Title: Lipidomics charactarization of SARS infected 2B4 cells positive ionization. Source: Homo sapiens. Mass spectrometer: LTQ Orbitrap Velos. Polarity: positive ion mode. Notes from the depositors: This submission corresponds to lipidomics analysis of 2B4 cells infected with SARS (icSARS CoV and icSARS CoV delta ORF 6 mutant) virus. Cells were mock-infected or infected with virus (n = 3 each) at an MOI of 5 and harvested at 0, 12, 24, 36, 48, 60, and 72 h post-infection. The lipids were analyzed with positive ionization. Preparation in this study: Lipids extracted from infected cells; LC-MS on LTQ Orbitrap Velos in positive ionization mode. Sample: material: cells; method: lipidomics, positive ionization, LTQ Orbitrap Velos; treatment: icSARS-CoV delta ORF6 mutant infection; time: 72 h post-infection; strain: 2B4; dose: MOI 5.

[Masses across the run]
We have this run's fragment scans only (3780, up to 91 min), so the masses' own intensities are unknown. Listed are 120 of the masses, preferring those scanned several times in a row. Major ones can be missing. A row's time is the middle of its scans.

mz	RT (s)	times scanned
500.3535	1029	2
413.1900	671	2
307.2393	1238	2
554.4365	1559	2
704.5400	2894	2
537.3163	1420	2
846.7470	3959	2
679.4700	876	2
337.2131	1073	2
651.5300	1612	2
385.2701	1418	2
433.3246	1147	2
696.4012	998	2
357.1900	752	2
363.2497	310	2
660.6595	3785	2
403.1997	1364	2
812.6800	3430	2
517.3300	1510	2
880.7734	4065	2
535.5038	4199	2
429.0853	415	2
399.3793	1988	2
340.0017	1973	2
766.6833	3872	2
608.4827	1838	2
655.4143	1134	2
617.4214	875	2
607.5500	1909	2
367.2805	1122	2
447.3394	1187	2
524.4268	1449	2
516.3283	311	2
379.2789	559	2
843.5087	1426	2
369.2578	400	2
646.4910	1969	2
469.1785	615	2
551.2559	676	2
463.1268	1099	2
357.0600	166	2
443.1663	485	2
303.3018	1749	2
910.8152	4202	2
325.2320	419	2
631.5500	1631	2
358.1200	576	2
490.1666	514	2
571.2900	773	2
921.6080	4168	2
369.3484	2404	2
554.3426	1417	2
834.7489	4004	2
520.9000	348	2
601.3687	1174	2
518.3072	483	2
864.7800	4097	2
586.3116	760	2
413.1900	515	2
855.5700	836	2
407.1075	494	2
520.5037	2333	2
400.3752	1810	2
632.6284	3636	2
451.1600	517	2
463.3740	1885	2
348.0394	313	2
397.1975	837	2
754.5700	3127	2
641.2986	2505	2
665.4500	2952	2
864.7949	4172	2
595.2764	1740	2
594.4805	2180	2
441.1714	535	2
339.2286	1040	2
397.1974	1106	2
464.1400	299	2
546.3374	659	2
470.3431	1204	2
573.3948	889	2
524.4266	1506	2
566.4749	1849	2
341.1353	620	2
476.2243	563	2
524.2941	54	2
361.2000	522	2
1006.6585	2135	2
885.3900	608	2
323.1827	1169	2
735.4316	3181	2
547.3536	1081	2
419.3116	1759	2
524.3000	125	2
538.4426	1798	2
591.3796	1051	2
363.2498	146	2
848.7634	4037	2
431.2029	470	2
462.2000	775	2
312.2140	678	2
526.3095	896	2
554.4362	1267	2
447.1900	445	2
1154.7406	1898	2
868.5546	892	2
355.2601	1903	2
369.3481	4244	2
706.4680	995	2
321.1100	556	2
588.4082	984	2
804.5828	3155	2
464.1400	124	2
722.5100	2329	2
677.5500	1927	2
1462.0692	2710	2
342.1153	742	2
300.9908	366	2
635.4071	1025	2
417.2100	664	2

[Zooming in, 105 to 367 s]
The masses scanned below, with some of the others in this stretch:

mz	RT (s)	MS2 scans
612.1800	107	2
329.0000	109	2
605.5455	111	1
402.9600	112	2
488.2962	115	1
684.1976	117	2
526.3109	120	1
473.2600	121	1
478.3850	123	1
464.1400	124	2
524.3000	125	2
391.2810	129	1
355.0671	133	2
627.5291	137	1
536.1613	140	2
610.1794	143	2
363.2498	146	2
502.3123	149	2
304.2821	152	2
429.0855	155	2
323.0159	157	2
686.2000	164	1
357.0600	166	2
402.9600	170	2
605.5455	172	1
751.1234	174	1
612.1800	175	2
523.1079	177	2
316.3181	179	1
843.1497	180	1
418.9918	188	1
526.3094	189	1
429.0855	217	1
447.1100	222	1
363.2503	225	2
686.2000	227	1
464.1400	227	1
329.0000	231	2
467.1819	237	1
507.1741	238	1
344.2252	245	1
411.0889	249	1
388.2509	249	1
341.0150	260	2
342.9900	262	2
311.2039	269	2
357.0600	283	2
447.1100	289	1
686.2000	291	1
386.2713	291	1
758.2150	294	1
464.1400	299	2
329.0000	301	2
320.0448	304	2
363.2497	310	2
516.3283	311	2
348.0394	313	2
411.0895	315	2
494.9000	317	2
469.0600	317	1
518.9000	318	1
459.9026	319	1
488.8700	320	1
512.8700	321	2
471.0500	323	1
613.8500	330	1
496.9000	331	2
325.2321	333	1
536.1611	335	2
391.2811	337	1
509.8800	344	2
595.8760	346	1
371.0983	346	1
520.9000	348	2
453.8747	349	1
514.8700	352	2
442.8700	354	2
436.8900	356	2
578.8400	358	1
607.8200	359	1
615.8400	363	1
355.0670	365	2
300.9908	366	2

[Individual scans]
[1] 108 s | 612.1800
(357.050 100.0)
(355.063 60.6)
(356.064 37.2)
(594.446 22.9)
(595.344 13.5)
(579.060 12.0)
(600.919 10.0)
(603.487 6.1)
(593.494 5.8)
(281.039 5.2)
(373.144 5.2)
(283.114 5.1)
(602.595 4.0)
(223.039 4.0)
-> Reads as siloxane background ion. A better scan would help confirm this.

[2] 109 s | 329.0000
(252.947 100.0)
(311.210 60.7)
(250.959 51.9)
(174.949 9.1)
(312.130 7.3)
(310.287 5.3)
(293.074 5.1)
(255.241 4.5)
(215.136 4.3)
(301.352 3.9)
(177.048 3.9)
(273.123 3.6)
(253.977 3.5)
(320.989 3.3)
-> Reads as inorganic or metal-containing ion. A better scan would help confirm this.

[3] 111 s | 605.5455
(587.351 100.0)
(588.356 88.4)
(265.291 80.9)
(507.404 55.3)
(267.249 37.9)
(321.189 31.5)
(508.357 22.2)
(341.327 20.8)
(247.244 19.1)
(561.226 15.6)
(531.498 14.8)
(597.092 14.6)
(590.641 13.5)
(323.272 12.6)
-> The ion is C39H73O4+. A better scan would help confirm this.

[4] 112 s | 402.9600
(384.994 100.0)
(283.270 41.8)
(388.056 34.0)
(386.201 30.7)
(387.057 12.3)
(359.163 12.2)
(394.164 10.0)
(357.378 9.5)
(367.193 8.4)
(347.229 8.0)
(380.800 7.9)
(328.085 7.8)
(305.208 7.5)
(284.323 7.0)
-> Reads as inorganic or metal-containing ion. A better scan would help confirm this.

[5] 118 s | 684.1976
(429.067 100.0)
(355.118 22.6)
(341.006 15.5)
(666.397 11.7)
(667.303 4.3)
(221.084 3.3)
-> Reads as siloxane background ion. A better scan would help confirm this.

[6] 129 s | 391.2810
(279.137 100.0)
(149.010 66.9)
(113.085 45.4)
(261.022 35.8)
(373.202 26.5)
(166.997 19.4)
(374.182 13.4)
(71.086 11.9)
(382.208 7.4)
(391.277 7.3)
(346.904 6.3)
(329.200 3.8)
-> Best ion formula, uncertain: C24H39O4+. A better scan would help confirm this. Much of the strong signal is not assigned to this ion.

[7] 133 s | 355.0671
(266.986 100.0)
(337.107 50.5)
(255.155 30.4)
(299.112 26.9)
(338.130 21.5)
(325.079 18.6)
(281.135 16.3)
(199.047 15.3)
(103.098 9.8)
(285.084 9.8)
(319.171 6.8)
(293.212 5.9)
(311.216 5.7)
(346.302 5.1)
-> Reads as siloxane background ion. A better scan would help confirm this.

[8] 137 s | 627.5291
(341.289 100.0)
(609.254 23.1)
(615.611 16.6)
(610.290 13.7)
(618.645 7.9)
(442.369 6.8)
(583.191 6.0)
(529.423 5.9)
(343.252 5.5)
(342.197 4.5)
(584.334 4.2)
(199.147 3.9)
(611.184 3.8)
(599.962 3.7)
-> Best ion formula, uncertain: C41H71O4+. Much of the strong signal is not assigned to this ion.

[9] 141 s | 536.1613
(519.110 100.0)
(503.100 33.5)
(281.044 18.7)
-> Reads as siloxane background ion. A better scan would help confirm this.

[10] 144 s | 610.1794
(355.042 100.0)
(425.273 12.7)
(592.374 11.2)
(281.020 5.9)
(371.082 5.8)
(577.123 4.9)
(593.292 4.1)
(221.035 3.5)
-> Reads as siloxane background ion. A better scan would help confirm this.

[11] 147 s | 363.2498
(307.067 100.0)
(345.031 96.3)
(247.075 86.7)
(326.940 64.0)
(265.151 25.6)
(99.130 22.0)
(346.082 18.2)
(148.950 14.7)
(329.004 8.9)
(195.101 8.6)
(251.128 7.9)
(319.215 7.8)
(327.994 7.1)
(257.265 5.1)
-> Best ion formula, uncertain: C22H35O4+. Much of the strong signal is not assigned to this ion.

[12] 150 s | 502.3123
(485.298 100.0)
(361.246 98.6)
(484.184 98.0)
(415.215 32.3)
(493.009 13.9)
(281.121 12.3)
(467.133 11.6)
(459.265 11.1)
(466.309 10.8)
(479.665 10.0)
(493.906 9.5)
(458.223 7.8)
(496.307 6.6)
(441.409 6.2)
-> Best ion formula, uncertain: C29H44NO6+. A better scan would help confirm this. Much of the strong signal is not assigned to this ion.

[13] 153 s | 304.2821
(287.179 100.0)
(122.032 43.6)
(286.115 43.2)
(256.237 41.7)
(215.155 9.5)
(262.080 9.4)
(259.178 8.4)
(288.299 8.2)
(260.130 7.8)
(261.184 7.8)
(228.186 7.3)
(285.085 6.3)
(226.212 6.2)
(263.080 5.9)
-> Best ion formula, uncertain: C17H38NO3+. Much of the strong signal is not assigned to this ion.

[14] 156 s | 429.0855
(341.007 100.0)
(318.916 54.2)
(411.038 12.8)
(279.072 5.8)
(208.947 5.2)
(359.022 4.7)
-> Reads as siloxane background ion. A better scan would help confirm this.

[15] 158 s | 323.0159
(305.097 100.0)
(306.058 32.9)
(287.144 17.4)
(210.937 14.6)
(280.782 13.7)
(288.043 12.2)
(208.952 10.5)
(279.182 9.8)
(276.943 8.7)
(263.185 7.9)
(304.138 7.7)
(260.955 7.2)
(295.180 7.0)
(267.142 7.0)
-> Best ion formula, uncertain: C9H13N2O7P2+. A better scan would help confirm this.

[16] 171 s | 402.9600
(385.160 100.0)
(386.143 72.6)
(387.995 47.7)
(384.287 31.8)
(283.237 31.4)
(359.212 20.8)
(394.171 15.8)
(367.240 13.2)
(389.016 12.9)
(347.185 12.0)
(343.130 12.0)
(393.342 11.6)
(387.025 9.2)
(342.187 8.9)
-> Reads as inorganic or metal-containing ion. A better scan would help confirm this.

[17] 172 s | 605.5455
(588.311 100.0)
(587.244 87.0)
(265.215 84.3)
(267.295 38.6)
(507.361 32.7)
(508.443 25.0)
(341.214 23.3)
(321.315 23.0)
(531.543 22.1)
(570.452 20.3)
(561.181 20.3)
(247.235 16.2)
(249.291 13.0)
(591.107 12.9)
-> Best ion formula, uncertain: C39H73O4+.

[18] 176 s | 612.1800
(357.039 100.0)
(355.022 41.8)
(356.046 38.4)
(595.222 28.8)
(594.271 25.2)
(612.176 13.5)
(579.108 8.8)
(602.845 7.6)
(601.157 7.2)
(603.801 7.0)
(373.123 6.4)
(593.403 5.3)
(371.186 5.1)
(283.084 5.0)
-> Reads as siloxane background ion. A better scan would help confirm this.

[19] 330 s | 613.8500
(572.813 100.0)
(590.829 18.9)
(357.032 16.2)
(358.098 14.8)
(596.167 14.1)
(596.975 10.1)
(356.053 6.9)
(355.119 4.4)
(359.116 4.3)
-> Reads as inorganic or metal-containing ion. A better scan would help confirm this.

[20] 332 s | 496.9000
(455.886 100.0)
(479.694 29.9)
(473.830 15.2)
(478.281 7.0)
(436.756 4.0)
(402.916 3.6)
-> Reads as inorganic or metal-containing ion.

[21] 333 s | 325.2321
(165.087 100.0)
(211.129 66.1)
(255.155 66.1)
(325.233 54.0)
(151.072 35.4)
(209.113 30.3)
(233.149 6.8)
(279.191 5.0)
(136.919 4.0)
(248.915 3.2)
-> Ranked ion formulas (unconfirmed): C17H34NaO4+, score 0.26.

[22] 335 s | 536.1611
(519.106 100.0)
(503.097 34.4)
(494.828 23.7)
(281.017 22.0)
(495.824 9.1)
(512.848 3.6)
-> Reads as siloxane background ion. A better scan would help confirm this.

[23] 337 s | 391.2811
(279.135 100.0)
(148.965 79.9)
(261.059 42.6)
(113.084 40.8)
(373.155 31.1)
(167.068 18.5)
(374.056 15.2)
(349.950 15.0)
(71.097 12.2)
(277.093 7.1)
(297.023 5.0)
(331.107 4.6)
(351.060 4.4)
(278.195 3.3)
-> Best ion formula, uncertain: C24H39O4+. A better scan would help confirm this. Much of the strong signal is not assigned to this ion.

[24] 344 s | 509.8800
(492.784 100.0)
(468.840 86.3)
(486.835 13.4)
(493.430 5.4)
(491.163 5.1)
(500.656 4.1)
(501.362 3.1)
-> Reads as inorganic or metal-containing ion. A better scan would help confirm this.

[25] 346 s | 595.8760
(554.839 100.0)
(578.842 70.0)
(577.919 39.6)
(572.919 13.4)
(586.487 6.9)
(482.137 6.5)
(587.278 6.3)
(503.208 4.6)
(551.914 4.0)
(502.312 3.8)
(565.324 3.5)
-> Reads as inorganic or metal-containing ion. A better scan would help confirm this.

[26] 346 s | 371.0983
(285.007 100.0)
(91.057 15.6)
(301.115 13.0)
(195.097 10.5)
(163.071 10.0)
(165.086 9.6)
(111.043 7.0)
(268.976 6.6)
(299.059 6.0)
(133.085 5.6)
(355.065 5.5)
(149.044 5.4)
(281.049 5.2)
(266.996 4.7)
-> Reads as siloxane background ion. A better scan would help confirm this.

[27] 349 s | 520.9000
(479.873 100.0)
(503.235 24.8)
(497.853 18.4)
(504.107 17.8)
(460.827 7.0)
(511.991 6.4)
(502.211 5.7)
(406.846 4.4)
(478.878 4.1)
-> Reads as inorganic or metal-containing ion. A better scan would help confirm this.

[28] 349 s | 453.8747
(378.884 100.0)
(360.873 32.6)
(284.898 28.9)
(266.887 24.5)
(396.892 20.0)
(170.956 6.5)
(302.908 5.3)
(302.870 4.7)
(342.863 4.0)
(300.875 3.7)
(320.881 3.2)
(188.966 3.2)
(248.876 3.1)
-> Reads as inorganic or metal-containing ion.

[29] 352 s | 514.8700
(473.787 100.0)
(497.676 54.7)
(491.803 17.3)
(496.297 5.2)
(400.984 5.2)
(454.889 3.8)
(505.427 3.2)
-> Reads as inorganic or metal-containing ion. A better scan would help confirm this.

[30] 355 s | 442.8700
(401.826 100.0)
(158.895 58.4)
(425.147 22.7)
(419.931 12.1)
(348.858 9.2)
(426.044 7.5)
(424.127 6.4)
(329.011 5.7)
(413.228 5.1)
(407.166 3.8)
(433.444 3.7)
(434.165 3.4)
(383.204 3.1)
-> Reads as inorganic or metal-containing ion. A better scan would help confirm this.

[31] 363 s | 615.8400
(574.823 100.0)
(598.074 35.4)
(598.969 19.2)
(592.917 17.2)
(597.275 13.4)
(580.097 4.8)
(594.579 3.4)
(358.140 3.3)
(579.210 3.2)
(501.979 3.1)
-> Reads as inorganic or metal-containing ion. A better scan would help confirm this.

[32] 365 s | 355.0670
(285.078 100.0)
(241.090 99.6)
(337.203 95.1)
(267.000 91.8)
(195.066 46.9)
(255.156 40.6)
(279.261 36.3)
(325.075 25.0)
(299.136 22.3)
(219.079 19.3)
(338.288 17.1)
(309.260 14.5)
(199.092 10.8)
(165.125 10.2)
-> Reads as siloxane background ion. A better scan would help confirm this.

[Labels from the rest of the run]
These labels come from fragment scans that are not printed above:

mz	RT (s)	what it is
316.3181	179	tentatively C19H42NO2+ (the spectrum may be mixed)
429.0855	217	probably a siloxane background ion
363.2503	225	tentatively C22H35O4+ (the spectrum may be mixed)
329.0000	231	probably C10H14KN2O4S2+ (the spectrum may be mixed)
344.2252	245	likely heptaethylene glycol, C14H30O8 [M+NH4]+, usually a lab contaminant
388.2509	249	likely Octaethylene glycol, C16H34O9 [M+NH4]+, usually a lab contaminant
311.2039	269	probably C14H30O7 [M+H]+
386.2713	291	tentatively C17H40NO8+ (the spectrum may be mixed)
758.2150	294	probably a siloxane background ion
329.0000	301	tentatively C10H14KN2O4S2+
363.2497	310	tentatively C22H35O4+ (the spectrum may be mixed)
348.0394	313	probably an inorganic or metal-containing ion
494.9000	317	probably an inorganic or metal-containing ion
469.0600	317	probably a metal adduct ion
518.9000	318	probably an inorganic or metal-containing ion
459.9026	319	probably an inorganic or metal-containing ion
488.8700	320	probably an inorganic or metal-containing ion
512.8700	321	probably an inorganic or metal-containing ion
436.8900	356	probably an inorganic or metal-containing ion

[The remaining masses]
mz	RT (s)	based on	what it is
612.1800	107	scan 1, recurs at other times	probably a siloxane background ion (perhaps background, or a peak's tail)
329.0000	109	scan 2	probably an inorganic or metal-containing ion
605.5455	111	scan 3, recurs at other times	probably C39H73O4+ (perhaps background, or a peak's tail)
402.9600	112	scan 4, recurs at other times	probably an inorganic or metal-containing ion (perhaps background, or a peak's tail)
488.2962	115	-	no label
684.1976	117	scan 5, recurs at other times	probably a siloxane background ion (perhaps background, or a peak's tail)
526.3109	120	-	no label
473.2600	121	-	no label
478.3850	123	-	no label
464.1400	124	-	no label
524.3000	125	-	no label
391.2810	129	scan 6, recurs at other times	tentatively C24H39O4+ (the spectrum may be mixed) (perhaps background, or a peak's tail)
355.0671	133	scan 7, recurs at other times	probably a siloxane background ion (perhaps background, or a peak's tail)
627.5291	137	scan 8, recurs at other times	tentatively C41H71O4+ (the spectrum may be mixed) (perhaps background, or a peak's tail)
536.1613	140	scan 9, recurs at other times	probably a siloxane background ion (perhaps background, or a peak's tail)
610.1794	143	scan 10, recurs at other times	probably a siloxane background ion (perhaps background, or a peak's tail)
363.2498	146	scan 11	tentatively C22H35O4+ (the spectrum may be mixed)
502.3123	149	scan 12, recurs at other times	tentatively C29H44NO6+ (the spectrum may be mixed) (perhaps background, or a peak's tail)
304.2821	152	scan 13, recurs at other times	tentatively C17H38NO3+ (the spectrum may be mixed) (perhaps background, or a peak's tail)
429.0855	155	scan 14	probably a siloxane background ion
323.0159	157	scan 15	tentatively C9H13N2O7P2+
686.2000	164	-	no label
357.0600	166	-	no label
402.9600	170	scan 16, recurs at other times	probably an inorganic or metal-containing ion (perhaps background, or a peak's tail)
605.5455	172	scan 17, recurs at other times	tentatively C39H73O4+ (perhaps background, or a peak's tail)
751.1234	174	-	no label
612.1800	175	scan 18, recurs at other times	probably a siloxane background ion (perhaps background, or a peak's tail)
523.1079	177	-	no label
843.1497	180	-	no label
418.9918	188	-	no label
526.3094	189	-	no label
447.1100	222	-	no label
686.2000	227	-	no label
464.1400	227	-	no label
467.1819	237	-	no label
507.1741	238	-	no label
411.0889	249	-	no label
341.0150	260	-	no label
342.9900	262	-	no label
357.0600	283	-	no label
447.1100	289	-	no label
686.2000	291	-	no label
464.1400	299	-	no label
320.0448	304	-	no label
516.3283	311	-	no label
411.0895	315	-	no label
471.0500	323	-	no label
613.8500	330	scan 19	probably an inorganic or metal-containing ion
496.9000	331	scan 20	probably an inorganic or metal-containing ion
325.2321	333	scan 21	no label
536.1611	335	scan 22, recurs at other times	probably a siloxane background ion (perhaps background, or a peak's tail)
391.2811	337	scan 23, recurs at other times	tentatively C24H39O4+ (the spectrum may be mixed) (perhaps background, or a peak's tail)
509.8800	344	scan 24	probably an inorganic or metal-containing ion
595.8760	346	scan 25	probably an inorganic or metal-containing ion
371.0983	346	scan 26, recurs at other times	probably a siloxane background ion (perhaps background, or a peak's tail)
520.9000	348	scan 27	probably an inorganic or metal-containing ion
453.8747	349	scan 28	probably an inorganic or metal-containing ion
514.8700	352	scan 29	probably an inorganic or metal-containing ion
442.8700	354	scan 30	probably an inorganic or metal-containing ion
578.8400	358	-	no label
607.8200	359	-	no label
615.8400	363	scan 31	probably an inorganic or metal-containing ion
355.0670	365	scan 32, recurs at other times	probably a siloxane background ion (perhaps background, or a peak's tail)
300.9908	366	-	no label